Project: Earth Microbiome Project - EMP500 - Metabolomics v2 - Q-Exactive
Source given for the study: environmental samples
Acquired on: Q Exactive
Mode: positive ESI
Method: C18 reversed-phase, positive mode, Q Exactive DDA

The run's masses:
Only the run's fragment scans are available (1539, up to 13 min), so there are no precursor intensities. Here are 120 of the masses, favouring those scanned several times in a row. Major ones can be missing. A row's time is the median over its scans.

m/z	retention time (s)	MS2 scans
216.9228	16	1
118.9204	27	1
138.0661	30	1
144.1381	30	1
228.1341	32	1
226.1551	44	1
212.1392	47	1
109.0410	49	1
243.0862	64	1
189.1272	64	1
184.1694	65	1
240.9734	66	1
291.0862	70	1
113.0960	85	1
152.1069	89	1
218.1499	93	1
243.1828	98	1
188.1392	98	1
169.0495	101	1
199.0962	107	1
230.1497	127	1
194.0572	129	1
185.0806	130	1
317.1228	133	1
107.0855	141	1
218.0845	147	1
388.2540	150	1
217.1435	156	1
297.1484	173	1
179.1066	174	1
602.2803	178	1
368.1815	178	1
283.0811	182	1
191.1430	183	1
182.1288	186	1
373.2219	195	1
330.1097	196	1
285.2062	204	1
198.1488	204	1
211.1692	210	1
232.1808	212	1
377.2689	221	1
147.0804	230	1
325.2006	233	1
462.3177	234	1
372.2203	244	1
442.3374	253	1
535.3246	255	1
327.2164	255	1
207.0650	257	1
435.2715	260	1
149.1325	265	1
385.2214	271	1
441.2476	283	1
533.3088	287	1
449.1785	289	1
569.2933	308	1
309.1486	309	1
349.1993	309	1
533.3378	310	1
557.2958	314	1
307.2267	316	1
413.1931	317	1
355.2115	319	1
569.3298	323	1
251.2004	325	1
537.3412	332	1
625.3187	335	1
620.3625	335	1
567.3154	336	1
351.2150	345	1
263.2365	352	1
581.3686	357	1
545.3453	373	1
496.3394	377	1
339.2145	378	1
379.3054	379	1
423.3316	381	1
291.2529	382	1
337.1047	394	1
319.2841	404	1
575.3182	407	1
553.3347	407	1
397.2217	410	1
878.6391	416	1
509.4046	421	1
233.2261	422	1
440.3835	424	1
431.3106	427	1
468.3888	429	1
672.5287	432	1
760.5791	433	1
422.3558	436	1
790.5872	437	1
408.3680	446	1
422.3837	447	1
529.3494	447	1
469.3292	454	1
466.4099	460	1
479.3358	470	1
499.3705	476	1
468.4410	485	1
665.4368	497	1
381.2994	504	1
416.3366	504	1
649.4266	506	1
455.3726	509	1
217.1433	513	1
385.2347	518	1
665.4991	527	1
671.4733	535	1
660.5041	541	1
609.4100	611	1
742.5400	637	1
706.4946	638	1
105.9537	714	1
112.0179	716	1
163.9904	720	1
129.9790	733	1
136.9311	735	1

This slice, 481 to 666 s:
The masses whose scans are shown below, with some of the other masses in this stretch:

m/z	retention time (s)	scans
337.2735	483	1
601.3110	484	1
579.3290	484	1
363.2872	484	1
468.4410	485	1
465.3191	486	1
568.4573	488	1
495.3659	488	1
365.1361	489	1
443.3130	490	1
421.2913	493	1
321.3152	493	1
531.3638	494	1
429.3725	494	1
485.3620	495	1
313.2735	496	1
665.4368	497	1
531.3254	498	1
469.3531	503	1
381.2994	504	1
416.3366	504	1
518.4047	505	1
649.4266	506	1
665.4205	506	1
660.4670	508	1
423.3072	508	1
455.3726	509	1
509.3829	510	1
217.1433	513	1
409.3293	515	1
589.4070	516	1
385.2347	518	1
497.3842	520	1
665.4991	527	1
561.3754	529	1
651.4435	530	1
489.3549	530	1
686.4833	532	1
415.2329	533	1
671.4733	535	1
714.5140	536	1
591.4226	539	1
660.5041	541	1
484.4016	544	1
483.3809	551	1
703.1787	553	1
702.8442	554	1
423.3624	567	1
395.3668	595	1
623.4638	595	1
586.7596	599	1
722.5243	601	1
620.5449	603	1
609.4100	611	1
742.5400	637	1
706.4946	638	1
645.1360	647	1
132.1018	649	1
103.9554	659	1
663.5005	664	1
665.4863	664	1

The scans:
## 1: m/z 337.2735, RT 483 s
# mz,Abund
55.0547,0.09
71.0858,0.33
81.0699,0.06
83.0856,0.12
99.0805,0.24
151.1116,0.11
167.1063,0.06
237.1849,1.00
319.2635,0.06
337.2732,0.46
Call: Best ion formula, uncertain: C21H37O3+.

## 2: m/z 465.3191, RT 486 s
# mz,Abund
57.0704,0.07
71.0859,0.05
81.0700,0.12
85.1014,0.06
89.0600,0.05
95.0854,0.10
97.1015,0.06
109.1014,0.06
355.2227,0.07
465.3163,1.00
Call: Best ion formula, uncertain: C25H46NaO6+. This ion alone may not settle the call.

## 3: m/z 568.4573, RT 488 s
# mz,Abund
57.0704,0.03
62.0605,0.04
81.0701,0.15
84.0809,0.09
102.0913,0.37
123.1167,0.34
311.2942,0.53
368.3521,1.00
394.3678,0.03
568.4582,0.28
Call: Composition C33H62NO6+; not identified further.

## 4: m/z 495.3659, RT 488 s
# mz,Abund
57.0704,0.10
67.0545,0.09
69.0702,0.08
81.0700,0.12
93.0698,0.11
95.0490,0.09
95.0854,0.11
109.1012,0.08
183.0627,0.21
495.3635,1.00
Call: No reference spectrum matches. Formula: undetermined. By mass alone: 95.0854 C7H11+, 93.0698 C7H9+, 81.0700 C6H9+, 67.0545 C5H7+, 57.0704 C4H9+.

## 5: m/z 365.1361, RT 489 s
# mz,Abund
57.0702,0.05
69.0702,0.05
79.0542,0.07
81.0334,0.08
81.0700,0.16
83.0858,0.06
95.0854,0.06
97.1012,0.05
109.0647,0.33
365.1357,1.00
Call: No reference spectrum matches. Formula candidates: C15H26O8P+, score 0.57; C20H22NaO5+, score 0.29. If right, neutral C15H25O8P, [M+H]+. By mass alone: 109.0647 C7H9O+, 83.0858 C6H11+, 81.0700 C6H9+, 81.0334 C5H5O+, 79.0542 C6H7+.

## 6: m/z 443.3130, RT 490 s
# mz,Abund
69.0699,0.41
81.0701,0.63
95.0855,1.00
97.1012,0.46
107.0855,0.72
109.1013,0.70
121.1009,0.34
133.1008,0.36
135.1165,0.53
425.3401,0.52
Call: Best ion formula, uncertain: C26H44NaO4+.
Ranked candidates for C26H44O4 [M+Na]+:
  Obeticholic acid, CCC1C(O)C2C3CCC(C(C)CCC(=O)O)C3(C)CCC2C2(C)CCC(O)CC12 (7%)
  Surinone C, CCCCCC=CCCCCCCCCCCCCC(=O)C1=C(O)CCC(O)C1=O (3%)
  something else (90%)

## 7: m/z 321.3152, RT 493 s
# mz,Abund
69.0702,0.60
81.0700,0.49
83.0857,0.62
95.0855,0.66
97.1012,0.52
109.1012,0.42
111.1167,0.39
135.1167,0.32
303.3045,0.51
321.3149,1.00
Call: Composition C22H41O+; not identified further.

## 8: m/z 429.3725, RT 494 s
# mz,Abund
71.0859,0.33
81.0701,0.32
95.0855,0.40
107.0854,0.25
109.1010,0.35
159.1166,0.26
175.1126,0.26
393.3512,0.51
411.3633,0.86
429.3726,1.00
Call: Ion C29H49O2+, likely [M+H]+ of C29H48O2; structure open.
Ranked candidates for C29H48O2 [M+H]+:
  Stigmastane-3,6-dione, CCC(CCC(C)C1CCC2C3CC(=O)C4CC(=O)CCC4(C)C3CCC12C)C(C)C (10%)
  CCC(CCC(C)C1CCC2C3C(=O)C=C4CC(O)CCC4(C)C3CCC12C)C(C)C (8%)
  something else (82%)

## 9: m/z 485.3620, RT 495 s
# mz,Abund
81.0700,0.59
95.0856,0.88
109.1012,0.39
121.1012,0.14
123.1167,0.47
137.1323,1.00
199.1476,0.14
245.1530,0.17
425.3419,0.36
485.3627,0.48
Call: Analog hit: Betulinic Acid | C=C(C)C1CCC2(C(=O)O)CCC3(C)C(CCC4C5(C)CCC(O)C(C)(C)C5CCC43C)C12 | [M+H-H2O]+ | delta +46.0055 | +CH2O2. That gives C31H49O4+. The scaffold is a hypothesis.

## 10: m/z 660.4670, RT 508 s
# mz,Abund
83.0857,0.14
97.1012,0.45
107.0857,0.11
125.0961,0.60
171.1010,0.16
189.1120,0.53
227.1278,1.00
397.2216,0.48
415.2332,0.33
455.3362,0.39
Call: Ion C35H66NO10+, likely [M+NH4]+ of C35H62O10; structure open.

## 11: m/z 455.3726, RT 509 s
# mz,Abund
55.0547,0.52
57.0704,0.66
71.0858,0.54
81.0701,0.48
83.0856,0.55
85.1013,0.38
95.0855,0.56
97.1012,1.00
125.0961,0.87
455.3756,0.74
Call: Best ion formula, uncertain: C27H51O5+.

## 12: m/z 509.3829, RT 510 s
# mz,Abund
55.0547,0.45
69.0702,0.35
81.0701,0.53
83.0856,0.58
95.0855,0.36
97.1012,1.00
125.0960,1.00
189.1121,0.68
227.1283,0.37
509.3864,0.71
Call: Best ion formula, uncertain: C30H53O6+.

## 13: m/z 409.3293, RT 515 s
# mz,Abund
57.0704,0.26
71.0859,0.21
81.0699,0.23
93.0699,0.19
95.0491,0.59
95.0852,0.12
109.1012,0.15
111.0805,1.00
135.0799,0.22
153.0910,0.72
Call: Composition C25H45O4+; not identified further.

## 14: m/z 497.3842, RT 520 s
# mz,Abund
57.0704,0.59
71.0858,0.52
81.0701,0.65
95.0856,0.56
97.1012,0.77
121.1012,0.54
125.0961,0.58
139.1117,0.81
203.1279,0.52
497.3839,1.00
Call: Best formula C29H52O6 as [M+H]+; not identified further.

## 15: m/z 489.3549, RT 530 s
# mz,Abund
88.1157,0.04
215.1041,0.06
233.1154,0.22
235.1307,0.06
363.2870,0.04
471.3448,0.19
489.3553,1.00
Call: Ion C28H50NaO5+, likely [M+Na]+ of C28H50O5; structure open.

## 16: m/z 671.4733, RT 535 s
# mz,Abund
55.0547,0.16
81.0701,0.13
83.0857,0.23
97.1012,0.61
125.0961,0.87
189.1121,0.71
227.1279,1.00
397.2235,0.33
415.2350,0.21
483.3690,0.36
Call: Best ion formula, uncertain: C37H67O10+.

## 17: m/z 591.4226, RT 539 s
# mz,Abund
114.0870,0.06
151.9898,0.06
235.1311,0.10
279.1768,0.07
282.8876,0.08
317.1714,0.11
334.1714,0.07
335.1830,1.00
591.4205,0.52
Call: Best ion formula, uncertain: C33H60NaO7+.

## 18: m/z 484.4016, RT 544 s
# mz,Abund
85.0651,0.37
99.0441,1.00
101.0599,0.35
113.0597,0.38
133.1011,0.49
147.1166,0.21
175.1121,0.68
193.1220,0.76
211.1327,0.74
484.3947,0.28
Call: Ion C28H54NO5+, likely [M+NH4]+ of C28H50O5; structure open.

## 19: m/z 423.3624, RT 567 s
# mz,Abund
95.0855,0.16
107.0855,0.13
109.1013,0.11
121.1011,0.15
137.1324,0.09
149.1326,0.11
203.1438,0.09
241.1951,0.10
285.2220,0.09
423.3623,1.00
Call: Best ion formula, uncertain: C30H47O+.

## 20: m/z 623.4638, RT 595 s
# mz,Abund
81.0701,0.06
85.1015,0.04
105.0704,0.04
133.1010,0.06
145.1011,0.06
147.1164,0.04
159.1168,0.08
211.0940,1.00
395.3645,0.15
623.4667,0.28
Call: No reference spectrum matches. Formula candidates: C38H64NaO5+, score 0.18. By mass alone: 159.1168 C12H15+, 145.1011 C11H13+, 133.1010 C10H13+, 81.0701 C6H9+.

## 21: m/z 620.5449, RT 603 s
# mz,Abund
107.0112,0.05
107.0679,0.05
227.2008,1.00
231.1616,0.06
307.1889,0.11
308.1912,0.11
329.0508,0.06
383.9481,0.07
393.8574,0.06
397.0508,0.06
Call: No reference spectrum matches. Formula candidates: C35H74NO7+, score 0.10.

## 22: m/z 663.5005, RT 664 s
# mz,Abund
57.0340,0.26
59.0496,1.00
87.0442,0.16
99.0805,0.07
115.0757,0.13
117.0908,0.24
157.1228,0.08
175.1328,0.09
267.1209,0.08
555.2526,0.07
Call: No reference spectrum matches. Formula: undetermined. By mass alone: 117.0908 C6H13O2+, 115.0757 C6H11O2+, 87.0442 C4H7O2+, 59.0496 C3H7O+, 57.0340 C3H5O+.

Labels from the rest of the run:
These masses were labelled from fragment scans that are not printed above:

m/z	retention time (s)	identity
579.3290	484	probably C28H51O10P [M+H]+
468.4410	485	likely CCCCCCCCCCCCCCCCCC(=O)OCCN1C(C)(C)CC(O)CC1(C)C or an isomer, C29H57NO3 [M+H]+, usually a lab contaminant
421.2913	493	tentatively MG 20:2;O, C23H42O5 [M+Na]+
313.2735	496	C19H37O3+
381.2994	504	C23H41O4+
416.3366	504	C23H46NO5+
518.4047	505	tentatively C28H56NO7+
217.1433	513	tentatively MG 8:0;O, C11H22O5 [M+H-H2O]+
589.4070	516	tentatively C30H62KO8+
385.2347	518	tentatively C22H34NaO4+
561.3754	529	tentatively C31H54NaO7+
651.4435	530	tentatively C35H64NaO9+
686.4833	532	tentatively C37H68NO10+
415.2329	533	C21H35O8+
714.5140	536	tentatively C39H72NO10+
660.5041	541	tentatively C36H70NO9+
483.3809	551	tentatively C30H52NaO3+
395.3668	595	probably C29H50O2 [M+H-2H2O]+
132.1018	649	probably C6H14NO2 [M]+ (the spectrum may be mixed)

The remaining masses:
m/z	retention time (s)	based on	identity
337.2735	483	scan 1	tentatively C21H37O3+
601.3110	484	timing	probably [M+Na]+ of the molecule that gives 579.3290 (C28H51O10P)
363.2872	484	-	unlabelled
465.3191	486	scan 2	tentatively C25H46NaO6+
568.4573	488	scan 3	C33H62NO6+
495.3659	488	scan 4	unlabelled
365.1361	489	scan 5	unlabelled
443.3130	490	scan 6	tentatively C26H44NaO4+
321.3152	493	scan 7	C22H41O+
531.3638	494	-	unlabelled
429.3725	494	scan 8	probably C29H48O2 [M+H]+
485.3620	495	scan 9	C31H49O4+
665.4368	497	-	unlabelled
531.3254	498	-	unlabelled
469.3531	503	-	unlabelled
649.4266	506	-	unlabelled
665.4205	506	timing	probably [M+Na]+ of the molecule that gives 660.4670 (C35H62O10)
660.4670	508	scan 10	probably C35H62O10 [M+NH4]+
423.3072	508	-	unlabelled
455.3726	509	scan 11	tentatively C27H51O5+
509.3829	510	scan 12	tentatively C30H53O6+
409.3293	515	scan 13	C25H45O4+
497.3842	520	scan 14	probably C29H52O6 [M+H]+
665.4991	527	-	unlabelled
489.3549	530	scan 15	probably C28H50O5 [M+Na]+
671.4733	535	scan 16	tentatively C37H67O10+
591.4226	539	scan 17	tentatively C33H60NaO7+
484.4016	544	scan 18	probably C28H50O5 [M+NH4]+
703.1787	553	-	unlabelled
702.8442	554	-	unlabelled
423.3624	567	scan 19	tentatively C30H47O+
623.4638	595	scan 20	unlabelled
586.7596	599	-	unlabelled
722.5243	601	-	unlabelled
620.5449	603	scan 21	unlabelled
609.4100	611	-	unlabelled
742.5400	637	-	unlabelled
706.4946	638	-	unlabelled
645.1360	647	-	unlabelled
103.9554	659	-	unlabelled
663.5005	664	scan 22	unlabelled
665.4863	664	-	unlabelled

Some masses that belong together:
- At 484 s, 2 masses probably come from one molecule, C28H51O10P: 579.3290 [M+H]+ and 601.3110 [M+Na]+.
- At 508 s, 2 masses probably come from one molecule, C35H62O10: 660.4670 [M+NH4]+ and 665.4205 [M+Na]+.